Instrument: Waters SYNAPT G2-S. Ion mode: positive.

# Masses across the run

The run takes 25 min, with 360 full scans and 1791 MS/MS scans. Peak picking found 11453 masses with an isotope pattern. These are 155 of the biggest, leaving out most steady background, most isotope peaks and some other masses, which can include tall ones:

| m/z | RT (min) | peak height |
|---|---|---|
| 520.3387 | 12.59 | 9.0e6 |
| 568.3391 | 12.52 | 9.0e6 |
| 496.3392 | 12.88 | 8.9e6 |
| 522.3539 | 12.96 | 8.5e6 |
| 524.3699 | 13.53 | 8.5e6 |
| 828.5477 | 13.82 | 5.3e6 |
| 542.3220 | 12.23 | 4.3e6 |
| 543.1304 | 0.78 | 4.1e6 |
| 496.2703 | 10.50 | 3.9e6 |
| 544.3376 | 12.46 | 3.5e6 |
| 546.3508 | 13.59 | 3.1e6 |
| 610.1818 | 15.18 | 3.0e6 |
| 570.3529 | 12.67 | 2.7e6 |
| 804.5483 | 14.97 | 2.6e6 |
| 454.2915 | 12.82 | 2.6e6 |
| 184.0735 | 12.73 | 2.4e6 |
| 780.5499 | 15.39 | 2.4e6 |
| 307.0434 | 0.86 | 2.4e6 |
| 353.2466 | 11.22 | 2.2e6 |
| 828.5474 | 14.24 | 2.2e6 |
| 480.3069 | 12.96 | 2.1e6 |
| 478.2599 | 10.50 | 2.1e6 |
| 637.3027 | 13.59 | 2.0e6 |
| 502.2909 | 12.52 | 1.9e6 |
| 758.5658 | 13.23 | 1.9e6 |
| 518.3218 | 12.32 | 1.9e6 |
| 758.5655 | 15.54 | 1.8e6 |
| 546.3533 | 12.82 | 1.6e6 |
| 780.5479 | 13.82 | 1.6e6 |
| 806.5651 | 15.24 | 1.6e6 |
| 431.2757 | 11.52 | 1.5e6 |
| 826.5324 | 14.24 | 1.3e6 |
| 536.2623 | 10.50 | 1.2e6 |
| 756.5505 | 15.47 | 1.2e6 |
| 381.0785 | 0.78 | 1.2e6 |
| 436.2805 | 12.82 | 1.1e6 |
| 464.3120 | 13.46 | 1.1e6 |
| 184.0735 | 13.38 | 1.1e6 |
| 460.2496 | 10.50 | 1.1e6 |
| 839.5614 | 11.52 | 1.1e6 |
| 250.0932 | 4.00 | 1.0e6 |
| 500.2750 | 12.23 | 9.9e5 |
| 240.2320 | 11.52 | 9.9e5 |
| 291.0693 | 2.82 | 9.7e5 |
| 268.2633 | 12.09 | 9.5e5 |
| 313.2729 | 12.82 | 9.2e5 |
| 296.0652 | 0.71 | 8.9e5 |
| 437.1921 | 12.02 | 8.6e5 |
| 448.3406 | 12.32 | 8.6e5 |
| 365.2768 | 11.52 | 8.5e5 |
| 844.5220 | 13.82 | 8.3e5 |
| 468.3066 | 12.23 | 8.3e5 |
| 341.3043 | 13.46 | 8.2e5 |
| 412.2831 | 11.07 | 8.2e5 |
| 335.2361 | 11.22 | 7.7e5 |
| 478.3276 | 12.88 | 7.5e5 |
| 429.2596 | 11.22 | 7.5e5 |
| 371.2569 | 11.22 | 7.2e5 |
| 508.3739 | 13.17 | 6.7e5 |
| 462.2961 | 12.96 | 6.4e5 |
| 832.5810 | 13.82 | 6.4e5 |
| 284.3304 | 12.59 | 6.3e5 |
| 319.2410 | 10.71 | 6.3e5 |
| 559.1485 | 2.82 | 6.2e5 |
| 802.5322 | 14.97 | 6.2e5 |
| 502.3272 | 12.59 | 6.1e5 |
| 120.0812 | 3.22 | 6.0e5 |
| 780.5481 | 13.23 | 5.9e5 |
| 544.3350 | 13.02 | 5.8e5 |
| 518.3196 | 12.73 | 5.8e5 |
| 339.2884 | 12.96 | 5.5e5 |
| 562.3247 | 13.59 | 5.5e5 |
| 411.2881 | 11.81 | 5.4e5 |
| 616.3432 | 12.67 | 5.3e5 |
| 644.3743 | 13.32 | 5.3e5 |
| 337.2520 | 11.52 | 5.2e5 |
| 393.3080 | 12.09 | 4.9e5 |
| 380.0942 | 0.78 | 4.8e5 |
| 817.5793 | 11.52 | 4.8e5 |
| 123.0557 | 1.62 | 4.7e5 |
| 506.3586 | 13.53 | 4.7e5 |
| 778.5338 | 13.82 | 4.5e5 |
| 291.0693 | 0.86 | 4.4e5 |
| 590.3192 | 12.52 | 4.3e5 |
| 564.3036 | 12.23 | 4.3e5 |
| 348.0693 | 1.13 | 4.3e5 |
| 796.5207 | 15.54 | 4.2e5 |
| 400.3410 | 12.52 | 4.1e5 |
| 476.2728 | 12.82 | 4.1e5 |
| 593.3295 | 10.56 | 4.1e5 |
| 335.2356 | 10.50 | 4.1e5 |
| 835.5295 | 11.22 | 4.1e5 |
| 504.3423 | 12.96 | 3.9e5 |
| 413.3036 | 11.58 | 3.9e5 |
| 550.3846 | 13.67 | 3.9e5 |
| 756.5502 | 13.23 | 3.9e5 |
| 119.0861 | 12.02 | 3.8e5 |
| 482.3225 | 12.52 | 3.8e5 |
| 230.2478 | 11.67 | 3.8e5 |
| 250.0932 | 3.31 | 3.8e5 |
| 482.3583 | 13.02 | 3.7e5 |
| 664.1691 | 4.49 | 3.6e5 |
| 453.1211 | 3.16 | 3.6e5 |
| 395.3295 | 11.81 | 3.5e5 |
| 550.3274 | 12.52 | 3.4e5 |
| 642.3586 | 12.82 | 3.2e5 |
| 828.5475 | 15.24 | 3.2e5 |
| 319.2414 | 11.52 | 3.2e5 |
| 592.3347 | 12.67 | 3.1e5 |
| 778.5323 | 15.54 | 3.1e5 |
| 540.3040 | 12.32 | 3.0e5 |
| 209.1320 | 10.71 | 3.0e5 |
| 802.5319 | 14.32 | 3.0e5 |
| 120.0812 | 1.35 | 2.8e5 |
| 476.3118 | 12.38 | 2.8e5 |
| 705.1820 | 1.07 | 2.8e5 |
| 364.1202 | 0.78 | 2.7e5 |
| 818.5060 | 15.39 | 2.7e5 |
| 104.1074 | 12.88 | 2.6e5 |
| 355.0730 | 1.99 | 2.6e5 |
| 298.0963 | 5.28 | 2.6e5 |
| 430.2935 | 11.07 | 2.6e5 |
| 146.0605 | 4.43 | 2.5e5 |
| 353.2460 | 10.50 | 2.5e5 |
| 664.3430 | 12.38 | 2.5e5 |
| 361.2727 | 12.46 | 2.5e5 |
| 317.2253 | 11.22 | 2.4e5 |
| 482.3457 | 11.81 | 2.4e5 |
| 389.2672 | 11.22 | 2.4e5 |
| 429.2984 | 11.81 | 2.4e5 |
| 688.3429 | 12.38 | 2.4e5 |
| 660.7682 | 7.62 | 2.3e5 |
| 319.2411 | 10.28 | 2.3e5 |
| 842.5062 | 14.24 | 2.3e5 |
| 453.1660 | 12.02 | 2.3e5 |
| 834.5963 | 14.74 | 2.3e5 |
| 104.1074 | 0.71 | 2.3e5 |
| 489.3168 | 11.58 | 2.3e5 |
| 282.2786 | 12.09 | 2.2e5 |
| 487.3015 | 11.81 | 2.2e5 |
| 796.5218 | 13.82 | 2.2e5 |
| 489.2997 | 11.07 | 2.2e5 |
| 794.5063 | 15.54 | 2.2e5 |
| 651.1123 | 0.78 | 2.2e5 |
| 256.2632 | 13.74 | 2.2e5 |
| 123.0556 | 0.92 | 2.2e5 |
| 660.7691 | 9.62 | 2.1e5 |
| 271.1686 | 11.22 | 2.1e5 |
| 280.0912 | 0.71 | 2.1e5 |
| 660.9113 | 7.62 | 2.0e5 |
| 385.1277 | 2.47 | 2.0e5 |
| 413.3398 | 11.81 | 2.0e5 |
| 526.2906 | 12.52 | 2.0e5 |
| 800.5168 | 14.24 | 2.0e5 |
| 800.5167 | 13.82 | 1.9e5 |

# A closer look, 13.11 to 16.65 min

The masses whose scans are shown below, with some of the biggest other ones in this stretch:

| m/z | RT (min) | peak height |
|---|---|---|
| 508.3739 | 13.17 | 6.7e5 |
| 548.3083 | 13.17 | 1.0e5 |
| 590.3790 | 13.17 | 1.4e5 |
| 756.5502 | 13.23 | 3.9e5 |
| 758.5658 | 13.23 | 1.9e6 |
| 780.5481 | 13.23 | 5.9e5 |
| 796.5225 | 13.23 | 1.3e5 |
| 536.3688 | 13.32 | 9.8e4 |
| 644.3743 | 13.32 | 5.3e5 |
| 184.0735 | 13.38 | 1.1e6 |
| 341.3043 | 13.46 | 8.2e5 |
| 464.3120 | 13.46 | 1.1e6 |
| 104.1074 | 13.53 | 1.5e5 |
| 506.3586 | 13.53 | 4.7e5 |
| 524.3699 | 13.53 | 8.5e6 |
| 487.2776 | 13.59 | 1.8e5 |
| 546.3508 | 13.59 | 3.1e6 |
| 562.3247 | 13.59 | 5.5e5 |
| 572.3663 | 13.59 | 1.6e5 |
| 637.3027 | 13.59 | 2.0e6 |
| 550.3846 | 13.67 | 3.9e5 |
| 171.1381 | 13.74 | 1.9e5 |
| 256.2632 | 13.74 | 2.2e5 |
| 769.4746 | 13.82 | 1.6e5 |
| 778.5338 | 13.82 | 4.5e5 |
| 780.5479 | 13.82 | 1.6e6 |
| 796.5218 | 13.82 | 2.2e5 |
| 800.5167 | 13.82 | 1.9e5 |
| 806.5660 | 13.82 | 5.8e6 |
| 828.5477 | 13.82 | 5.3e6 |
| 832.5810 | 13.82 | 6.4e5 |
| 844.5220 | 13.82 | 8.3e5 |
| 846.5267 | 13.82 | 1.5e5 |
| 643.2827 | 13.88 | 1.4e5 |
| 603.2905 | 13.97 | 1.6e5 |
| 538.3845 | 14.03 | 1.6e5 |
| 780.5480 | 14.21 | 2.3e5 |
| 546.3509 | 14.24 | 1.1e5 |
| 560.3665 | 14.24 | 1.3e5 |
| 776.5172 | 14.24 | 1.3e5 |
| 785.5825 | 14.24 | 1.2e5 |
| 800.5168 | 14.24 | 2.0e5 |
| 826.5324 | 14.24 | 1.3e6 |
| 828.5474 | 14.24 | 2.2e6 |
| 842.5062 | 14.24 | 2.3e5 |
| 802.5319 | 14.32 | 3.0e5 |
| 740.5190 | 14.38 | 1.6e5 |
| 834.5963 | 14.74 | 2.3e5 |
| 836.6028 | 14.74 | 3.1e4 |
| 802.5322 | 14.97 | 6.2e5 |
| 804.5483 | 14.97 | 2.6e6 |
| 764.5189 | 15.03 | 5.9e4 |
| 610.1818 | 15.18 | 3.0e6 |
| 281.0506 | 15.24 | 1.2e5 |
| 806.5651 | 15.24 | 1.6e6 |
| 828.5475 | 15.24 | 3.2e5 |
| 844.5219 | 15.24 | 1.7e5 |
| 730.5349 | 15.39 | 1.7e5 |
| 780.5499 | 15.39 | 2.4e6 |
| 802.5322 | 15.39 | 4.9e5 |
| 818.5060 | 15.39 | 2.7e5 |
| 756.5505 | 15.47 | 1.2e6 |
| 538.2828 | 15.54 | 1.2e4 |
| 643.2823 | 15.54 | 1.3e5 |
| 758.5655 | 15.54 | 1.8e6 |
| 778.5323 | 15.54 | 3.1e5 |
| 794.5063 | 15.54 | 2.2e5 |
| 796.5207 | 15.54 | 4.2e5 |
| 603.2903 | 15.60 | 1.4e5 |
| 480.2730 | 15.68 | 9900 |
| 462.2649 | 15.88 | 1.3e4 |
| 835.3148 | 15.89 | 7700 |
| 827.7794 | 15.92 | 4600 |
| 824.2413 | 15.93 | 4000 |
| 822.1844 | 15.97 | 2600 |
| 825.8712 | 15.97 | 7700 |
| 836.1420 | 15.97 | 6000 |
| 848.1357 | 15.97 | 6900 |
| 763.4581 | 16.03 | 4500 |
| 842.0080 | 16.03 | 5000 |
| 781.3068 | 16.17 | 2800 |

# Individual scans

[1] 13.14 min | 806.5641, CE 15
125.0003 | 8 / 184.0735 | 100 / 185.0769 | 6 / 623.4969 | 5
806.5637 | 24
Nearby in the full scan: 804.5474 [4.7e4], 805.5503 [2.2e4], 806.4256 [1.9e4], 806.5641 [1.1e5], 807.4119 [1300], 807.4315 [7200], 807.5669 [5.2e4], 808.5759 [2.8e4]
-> Lipid: PC 38:6 (C46H80NO8P, [M+H]+). Only the total of carbons and double bonds is known.
Assigned peaks:
  806.5637 = C46H81NO8P+ (precursor)
  184.0735 = C5H15NO4P+
  125.0003 = C2H6O4P+

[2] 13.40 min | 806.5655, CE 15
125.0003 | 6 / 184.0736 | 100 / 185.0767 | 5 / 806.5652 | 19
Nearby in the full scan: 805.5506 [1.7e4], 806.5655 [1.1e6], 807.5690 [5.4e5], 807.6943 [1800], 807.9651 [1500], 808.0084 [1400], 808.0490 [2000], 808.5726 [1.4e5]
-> C46H81NO8P+; most likely C46H80NO8P as [M+H]+. No structure assigned. (p = 0.94). Class: Glycerophospholipids.
Assigned peaks:
  806.5652 = C46H81NO8P+ (precursor)
  184.0736 = C5H15NO4P+
  125.0003 = C2H6O4P+

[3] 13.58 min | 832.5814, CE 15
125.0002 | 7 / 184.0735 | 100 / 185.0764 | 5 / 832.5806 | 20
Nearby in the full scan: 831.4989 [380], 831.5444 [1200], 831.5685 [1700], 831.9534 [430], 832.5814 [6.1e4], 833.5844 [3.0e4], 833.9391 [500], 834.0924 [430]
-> C48H83NO8P+; most likely C48H82NO8P as [M+H]+. No structure assigned. (p = 0.99). Class: Glycerophospholipids.
Assigned peaks:
  832.5806 = C48H83NO8P+ (precursor)
  184.0735 = C5H15NO4P+
  125.0002 = C2H6O4P+

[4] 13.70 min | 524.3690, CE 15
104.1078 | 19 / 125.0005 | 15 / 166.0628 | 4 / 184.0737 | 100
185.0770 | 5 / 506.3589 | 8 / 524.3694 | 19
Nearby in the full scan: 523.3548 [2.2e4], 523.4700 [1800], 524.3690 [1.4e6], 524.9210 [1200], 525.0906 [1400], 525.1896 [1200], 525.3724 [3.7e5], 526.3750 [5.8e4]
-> LPC 18:0, C26H54NO7P, [M+H]+; lysophosphatidylcholine by its class-specific fragments.
Assigned peaks:
  524.3694 = C26H55NO7P+ (precursor)
  184.0737 = C5H15NO4P+
  166.0628 = C5H13NO3P+
  125.0005 = C2H6O4P+
  104.1078 = C5H14NO+

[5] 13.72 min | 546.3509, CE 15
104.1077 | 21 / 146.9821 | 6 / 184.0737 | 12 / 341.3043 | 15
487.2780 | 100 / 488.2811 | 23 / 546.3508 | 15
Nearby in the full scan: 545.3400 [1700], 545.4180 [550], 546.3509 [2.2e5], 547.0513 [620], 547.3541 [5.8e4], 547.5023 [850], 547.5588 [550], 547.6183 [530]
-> Elutes with scan 4, and the two masses fit one molecule, C26H54NO7P, as [M+H]+ there and [M+Na]+ here. The ion is then C26H54NNaO7P+.

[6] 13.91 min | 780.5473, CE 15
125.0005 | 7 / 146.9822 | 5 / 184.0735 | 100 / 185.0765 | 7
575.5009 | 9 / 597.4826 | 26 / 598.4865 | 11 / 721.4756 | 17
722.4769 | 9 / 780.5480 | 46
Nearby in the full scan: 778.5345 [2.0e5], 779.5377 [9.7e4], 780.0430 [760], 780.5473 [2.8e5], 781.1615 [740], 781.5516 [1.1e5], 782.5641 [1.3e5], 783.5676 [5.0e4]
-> Best ion formula, uncertain: C42H80NNaO8P+. (p = 0.62). Class: Glycerophospholipids.
Assigned peaks:
  780.5480 = C42H80NNaO8P+ (precursor)
  722.4769 = C38H70NNaO8P+ loss of C4H10
  575.5009 = C35H68NaO4+
  146.9822 = C2H5NaO4P+

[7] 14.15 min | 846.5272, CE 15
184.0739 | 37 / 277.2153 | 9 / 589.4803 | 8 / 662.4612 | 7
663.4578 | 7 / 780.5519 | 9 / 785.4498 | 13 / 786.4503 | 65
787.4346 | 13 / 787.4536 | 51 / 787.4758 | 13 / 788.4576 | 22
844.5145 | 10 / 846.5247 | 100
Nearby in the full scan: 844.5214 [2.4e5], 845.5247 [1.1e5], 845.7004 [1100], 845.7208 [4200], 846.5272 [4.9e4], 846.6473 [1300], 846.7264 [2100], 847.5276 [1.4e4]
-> Best ion formula, uncertain: C45H78NNaO10P+. This ion alone may not settle the call. (p = 0.52).
Assigned peaks:
  846.5247 = C45H78NNaO10P+ (precursor)
  787.4758 = C42H71NNaO9P+•
  787.4536 = C42H69NaO10P+ loss of C3H9N
  277.2153 = C16H30NaO2+

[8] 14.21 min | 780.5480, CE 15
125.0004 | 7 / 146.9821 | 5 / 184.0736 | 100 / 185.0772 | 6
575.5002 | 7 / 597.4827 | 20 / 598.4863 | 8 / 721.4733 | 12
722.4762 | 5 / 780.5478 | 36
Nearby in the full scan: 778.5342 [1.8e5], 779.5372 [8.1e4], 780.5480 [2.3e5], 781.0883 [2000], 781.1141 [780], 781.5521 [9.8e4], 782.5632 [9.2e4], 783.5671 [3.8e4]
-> Best ion formula, uncertain: C42H80NNaO8P+. (p = 0.62). Class: Glycerophospholipids.
Assigned peaks:
  780.5478 = C42H80NNaO8P+ (precursor)
  575.5002 = C35H68NaO4+
  146.9821 = C2H5NaO4P+

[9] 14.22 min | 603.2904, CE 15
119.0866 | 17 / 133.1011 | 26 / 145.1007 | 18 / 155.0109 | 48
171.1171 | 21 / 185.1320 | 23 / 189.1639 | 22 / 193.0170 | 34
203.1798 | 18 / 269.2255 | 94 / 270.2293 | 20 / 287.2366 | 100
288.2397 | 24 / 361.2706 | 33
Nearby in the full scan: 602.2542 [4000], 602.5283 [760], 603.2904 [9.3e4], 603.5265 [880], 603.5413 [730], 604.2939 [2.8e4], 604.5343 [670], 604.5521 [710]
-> Best ion formula, uncertain: C29H48O11P+. (p = 0.73).
Assigned peaks:
  287.2366 = C20H31O+
  203.1798 = C15H23+
  189.1639 = C14H21+
  185.1320 = C14H17+
  171.1171 = C13H15+
  155.0109 = C3H8O5P+
  145.1007 = C11H13+
  133.1011 = C10H13+
  119.0866 = C9H11+

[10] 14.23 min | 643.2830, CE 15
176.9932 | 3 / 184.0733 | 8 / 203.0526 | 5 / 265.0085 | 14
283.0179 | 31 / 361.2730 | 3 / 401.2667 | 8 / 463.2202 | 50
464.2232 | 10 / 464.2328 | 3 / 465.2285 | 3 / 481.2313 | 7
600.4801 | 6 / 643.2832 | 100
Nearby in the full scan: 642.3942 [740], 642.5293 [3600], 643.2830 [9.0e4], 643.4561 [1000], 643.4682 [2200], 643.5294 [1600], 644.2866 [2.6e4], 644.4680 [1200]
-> The ion is C29H49NaO12P+.

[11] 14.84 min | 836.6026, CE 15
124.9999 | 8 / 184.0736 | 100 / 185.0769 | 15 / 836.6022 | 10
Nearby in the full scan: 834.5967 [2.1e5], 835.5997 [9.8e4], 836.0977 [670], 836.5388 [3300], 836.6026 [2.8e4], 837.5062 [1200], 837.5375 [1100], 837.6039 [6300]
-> Probably PC 40:6, C48H84NO8P, as [M+H]+. What was isolated is the M+2 isotope of that ion. (p = 0.83)

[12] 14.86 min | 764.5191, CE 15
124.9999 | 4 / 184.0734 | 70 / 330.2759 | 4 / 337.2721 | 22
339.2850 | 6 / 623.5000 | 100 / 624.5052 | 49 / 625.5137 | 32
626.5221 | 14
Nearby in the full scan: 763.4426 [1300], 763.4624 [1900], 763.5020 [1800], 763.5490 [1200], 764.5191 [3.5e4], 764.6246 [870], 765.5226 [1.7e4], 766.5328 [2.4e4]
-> The ion is C43H75NO8P+. (p = 0.99).
Assigned peaks:
  184.0734 = C5H15NO4P+
  124.9999 = C2H6O4P+

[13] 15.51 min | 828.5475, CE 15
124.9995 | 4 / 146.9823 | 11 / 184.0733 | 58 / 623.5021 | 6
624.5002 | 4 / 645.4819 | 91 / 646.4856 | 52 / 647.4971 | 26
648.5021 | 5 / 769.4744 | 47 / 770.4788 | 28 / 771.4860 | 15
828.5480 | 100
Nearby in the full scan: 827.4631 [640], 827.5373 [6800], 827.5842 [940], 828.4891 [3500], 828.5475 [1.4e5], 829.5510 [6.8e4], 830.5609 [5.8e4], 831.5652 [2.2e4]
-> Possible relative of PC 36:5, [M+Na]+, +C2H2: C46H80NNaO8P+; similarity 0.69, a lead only.

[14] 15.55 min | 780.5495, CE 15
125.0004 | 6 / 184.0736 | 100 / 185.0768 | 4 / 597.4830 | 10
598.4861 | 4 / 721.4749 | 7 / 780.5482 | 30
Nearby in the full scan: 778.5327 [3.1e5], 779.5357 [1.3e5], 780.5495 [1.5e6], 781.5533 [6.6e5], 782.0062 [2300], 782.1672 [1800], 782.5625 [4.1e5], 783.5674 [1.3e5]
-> Best ion formula, uncertain: C42H80NNaO8P+. (p = 0.62) Class: Glycerophospholipids.

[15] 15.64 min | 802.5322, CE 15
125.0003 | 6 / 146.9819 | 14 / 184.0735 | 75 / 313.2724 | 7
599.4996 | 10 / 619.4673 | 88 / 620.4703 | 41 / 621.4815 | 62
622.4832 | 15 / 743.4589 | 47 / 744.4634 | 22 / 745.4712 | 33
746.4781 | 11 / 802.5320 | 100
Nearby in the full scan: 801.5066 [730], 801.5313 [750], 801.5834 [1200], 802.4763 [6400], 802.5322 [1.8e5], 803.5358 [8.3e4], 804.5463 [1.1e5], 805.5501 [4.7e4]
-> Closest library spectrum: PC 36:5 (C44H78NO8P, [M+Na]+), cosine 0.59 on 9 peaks; too weak to name it.

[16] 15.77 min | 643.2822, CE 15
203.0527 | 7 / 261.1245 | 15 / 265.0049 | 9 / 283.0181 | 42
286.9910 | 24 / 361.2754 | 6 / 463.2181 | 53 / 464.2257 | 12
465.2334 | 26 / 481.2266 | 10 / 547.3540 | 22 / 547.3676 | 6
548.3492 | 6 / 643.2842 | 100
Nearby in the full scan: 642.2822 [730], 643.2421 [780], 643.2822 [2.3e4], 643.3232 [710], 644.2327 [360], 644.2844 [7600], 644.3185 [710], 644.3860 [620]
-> The ion is C29H49NaO12P+.

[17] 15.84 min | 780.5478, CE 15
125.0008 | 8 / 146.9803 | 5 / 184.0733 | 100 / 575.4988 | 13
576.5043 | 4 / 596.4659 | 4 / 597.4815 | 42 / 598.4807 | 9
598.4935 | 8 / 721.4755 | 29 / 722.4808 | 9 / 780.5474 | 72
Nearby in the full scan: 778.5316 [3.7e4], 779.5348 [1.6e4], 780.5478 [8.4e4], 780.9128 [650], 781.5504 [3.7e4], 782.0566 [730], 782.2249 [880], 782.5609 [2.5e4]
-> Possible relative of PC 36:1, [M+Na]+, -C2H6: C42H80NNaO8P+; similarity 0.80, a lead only.

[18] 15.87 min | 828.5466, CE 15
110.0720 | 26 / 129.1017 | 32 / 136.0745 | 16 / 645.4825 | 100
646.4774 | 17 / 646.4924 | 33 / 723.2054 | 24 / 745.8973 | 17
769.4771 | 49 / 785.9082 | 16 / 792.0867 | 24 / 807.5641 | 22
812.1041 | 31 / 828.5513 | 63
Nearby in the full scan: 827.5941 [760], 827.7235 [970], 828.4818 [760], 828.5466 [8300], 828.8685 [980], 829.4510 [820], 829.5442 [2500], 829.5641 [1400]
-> The ion is C46H80NNaO8P+. This scan alone may not settle the call. The spectrum may be mixed.

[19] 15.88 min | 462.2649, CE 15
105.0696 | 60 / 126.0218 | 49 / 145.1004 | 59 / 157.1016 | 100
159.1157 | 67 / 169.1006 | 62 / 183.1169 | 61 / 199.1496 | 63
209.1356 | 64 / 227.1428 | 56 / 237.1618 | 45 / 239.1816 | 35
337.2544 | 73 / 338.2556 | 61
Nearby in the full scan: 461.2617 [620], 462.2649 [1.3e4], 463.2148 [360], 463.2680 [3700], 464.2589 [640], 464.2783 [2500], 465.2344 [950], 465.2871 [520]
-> C26H40NO4S+; most likely C26H43NO6S as [M+H-2H2O]+. No structure assigned. (p = 0.74).
Assigned peaks:
  337.2544 = C24H33O+
  227.1428 = C16H19O+
  209.1356 = C13H21S+
  199.1496 = C15H19+
  183.1169 = C14H15+
  169.1006 = C13H13+
  157.1016 = C12H13+
  126.0218 = C2H8NO3S+
  105.0696 = C8H9+

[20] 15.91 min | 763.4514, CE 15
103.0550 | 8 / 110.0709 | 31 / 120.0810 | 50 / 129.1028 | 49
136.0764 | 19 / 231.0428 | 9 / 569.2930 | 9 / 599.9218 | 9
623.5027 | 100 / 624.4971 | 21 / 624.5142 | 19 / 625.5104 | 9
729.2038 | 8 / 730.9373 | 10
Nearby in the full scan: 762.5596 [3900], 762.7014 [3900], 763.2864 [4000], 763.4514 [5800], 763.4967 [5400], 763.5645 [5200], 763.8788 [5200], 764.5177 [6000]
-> Low-mass fragments fit 136.0764 C8H10NO+, 129.1028 C6H13N2O+, 120.0810 C8H10N+, 110.0709 C5H8N3+, 103.0550 C8H7+. The spectrum may be mixed.

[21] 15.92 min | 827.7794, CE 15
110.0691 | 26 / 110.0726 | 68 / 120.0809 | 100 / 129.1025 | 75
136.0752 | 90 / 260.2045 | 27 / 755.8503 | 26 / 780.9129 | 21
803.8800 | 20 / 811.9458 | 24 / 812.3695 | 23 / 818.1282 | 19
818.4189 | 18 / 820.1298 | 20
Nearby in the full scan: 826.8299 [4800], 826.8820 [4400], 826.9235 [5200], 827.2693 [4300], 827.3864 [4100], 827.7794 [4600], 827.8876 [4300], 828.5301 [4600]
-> The ion is C50H103N2O6+. This ion alone may not settle the call. Much of the strong signal is not assigned to this ion. The spectrum may be mixed.

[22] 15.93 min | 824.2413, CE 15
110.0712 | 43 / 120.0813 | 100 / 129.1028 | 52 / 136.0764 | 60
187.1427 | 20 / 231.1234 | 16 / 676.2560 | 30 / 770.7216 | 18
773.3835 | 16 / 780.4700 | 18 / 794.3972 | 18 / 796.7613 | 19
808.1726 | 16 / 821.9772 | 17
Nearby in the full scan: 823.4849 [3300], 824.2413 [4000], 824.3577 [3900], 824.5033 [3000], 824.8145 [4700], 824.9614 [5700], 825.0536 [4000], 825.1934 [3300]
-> Low-mass fragments fit 136.0764 C8H10NO+, 129.1028 C6H13N2O+, 120.0813 C8H10N+, 110.0712 C5H8N3+. The spectrum may be mixed.

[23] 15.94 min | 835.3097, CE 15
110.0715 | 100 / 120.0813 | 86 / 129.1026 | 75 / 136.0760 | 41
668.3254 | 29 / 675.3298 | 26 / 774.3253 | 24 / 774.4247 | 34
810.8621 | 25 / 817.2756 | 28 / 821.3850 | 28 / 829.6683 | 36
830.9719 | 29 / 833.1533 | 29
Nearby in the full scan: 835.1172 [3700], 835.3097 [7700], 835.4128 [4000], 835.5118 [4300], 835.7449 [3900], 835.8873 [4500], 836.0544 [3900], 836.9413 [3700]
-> Low-mass fragments fit 136.0760 C8H10NO+, 129.1026 C6H13N2O+, 120.0813 C8H10N+, 110.0715 C5H8N3+. The spectrum may be mixed.

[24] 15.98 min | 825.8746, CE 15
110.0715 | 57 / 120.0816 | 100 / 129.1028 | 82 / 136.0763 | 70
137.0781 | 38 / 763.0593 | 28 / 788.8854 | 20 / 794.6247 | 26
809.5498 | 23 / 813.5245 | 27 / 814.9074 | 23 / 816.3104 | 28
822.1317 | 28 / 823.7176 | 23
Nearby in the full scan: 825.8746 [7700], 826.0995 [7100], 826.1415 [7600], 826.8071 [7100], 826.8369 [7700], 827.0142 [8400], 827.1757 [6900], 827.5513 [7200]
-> Low-mass fragments fit 136.0763 C8H10NO+, 129.1028 C6H13N2O+, 120.0816 C8H10N+, 110.0715 C5H8N3+. The spectrum may be mixed.

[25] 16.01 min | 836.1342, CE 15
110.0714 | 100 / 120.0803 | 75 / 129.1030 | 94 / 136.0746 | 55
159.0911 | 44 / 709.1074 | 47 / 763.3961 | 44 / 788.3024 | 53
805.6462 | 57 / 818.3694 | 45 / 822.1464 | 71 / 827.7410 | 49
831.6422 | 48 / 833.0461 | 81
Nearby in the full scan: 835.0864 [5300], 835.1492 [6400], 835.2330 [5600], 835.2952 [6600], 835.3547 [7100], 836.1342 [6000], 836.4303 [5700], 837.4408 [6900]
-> Low-mass fragments fit 129.1030 C6H13N2O+, 120.0803 C8H10N+, 110.0714 C5H8N3+. The spectrum may be mixed.

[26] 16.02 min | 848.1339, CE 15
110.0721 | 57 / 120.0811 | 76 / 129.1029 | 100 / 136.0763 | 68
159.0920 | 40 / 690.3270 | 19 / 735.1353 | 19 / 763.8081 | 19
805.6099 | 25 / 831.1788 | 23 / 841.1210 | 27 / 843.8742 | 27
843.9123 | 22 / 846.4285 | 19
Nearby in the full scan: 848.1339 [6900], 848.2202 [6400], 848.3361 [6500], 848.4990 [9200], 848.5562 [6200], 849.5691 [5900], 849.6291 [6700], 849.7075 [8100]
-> Low-mass fragments fit 159.0920 C10H11N2+, 136.0763 C8H10NO+, 129.1029 C6H13N2O+, 120.0811 C8H10N+. The spectrum may be mixed.

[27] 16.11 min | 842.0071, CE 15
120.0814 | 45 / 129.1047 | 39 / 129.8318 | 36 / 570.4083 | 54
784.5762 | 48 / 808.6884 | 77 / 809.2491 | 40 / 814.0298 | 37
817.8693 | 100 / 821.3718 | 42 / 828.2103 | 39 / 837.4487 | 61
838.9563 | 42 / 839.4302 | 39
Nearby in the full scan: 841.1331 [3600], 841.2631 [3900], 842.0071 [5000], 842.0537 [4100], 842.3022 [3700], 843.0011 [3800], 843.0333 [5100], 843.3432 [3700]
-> Low-mass fragments fit 120.0814 C8H10N+. The spectrum may be mixed.

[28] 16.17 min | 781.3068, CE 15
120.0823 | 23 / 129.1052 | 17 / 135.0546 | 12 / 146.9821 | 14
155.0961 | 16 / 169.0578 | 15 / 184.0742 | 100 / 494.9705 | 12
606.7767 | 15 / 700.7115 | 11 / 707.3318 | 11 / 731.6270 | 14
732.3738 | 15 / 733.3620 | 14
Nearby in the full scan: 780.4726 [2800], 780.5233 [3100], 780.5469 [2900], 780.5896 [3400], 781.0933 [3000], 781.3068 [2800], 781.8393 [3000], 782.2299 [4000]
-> Not annotated. The spectrum may be mixed.

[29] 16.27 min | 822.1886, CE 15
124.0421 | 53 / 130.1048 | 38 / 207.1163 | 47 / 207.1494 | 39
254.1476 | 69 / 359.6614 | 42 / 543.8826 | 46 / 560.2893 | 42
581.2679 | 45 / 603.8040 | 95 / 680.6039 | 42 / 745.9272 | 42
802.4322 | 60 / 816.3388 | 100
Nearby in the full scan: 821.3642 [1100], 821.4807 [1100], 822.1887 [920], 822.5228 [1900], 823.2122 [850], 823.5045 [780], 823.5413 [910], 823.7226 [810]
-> No confident match or formula. The spectrum may be mixed.

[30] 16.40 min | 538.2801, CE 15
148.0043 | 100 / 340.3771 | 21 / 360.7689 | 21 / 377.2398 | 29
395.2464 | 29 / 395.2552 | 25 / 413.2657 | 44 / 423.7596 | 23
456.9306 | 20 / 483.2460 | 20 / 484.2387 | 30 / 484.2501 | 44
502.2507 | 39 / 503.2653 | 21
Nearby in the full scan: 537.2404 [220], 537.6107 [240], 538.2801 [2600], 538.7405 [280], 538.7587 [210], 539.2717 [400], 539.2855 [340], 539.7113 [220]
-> Best ion formula, uncertain: C26H45NNaO7S+. The spectrum may be mixed.

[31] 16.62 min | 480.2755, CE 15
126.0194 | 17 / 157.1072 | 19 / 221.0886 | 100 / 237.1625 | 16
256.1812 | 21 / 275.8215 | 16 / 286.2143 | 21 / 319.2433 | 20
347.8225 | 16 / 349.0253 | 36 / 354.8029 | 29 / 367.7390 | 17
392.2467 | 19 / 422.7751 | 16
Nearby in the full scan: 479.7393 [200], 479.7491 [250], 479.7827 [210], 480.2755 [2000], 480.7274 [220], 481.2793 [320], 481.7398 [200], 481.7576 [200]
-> Low-mass fragments fit 126.0194 C5H4NO3+. The spectrum may be mixed.

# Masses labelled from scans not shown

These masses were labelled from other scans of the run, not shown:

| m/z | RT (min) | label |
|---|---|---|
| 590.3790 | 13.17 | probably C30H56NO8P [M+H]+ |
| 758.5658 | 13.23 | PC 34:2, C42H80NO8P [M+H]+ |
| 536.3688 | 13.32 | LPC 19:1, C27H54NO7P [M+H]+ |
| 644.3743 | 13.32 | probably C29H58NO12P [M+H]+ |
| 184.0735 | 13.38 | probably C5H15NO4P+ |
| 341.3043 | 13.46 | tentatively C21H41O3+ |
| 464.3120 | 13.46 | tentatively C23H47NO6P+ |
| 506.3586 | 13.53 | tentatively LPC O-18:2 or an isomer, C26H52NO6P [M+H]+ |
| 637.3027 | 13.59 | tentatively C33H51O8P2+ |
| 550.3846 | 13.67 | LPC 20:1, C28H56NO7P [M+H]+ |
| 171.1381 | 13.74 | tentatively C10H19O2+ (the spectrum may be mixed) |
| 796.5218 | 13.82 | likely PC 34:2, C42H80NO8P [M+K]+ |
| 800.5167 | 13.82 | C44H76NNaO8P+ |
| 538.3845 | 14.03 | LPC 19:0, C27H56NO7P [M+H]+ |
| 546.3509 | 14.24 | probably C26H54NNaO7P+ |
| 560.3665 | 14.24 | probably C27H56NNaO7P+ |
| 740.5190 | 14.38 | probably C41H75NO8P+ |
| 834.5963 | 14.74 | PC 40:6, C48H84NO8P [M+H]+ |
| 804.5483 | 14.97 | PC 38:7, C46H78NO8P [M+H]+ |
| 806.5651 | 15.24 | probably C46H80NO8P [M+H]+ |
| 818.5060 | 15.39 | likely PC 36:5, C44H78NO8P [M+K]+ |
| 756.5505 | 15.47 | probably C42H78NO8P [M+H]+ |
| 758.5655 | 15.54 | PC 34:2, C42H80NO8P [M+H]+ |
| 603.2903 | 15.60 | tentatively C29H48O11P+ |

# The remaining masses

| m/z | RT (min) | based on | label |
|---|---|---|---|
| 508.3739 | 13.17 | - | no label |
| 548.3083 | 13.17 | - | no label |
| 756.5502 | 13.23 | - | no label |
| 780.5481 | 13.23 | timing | probably [M+Na]+ of the molecule that gives 758.5658 (PC 34:2) |
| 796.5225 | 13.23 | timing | probably [M+K]+ of the molecule that gives 758.5658 (PC 34:2) |
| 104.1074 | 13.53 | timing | probably an in-source fragment of the molecule that gives 524.3699 (LPC 18:0) |
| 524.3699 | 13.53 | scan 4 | LPC 18:0, C26H54NO7P [M+H]+ |
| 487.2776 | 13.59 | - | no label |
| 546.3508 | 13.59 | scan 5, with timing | probably [M+Na]+ of the molecule that gives 524.3699 (LPC 18:0) |
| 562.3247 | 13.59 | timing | probably [M+K]+ of the molecule that gives 524.3699 (LPC 18:0) |
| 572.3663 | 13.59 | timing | probably [M+Na]+ of the molecule that gives 550.3846 (LPC 20:1) |
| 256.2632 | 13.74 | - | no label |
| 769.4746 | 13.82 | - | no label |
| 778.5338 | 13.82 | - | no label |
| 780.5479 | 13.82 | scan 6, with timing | probably [M+Na]+ of the molecule that gives 796.5218 (likely PC 34:2) |
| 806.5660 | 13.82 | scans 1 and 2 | PC 38:6, C46H80NO8P [M+H]+ |
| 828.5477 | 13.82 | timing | probably [M+Na]+ of the molecule that gives 806.5660 (PC 38:6) |
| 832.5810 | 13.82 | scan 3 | probably C48H82NO8P [M+H]+ |
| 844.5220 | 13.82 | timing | probably [M+K]+ of the molecule that gives 806.5660 (PC 38:6) |
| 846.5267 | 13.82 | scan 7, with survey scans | probably an isotope peak of 844.5220, and not the ion that its scan alone suggests |
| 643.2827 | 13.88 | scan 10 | probably C29H49NaO12P+ |
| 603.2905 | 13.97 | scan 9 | tentatively C29H48O11P+ |
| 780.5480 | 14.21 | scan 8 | tentatively C42H80NNaO8P+ |
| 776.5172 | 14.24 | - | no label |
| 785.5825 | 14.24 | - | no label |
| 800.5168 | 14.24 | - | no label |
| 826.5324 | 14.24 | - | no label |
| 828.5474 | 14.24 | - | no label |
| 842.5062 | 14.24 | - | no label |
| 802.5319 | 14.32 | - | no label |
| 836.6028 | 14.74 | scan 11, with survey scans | probably an isotope peak of 834.5963 |
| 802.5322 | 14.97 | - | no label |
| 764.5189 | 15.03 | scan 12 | C43H75NO8P+ |
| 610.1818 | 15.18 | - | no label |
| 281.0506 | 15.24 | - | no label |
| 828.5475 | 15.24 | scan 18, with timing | probably [M+Na]+ of the molecule that gives 806.5651 (C46H80NO8P) |
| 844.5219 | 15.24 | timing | probably [M+K]+ of the molecule that gives 806.5651 (C46H80NO8P) |
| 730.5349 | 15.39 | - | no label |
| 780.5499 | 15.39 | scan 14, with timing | tentatively C42H80NNaO8P+, though it may just be [M+H]+ of the molecule that gives 818.5060 (likely PC 36:5) |
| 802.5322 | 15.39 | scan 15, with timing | probably [M+Na]+ of the molecule that gives 818.5060 (likely PC 36:5) |
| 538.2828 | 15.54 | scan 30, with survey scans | probably an isotope peak of 537.2802, and not the ion that its scan alone suggests |
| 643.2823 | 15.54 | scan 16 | probably C29H49NaO12P+ |
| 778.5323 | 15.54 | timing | probably [M+Na]+ of the molecule that gives 756.5505 (C42H78NO8P) |
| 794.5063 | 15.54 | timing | probably [M+K]+ of the molecule that gives 756.5505 (C42H78NO8P) |
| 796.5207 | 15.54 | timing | probably [M+K]+ of the molecule that gives 758.5655 (PC 34:2) |
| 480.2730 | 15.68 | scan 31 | no label |
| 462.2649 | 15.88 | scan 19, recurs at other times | probably C26H43NO6S [M+H-2H2O]+ (perhaps background, or a peak's tail) |
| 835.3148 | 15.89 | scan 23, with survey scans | probably an isotope peak of 834.9794 |
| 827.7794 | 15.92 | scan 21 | probably C50H103N2O6+ (the spectrum may be mixed) |
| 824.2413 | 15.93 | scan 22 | no label |
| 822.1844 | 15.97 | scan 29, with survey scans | probably an isotope peak of 821.1783 |
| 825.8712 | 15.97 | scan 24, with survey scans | probably an isotope peak of 825.5342 |
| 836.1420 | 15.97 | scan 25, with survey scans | probably an isotope peak of 835.1515 |
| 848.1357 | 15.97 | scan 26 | no label |
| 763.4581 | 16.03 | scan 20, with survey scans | probably an isotope peak of 763.1238 |
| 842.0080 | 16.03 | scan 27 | no label |
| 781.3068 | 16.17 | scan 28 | no label |

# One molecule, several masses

- At 13.23 min, 3 masses probably come from one molecule, PC 34:2 (C42H80NO8P): 758.5658 [M+H]+, 780.5481 [M+Na]+ and 796.5225 [M+K]+.
- At 13.53 min, 4 masses probably come from one molecule, LPC 18:0 (C26H54NO7P): 524.3699 [M+H]+, 546.3508 [M+Na]+, 562.3247 [M+K]+ and 104.1074 fragment.
- At 13.67 min, 2 masses probably come from one molecule, LPC 20:1 (C28H56NO7P): 550.3846 [M+H]+ and 572.3663 [M+Na]+.
- At 13.82 min, 3 masses probably come from one molecule, PC 38:6 (C46H80NO8P): 806.5660 [M+H]+, 828.5477 [M+Na]+ and 844.5220 [M+K]+.
- At 13.82 min, 2 masses probably come from one molecule, likely PC 34:2 (C42H80NO8P): 796.5218 [M+K]+ and 780.5479 [M+Na]+.
- At 15.24 min, 3 masses probably come from one molecule, C46H80NO8P: 806.5651 [M+H]+, 828.5475 [M+Na]+ and 844.5219 [M+K]+.
- At 15.39 min, 2 masses probably come from one molecule, likely PC 36:5 (C44H78NO8P): 818.5060 [M+K]+ and 802.5322 [M+Na]+.
- At 15.47 min, 3 masses probably come from one molecule, C42H78NO8P: 756.5505 [M+H]+, 778.5323 [M+Na]+ and 794.5063 [M+K]+.
- At 15.54 min, 2 masses probably come from one molecule, PC 34:2 (C42H80NO8P): 758.5655 [M+H]+ and 796.5207 [M+K]+.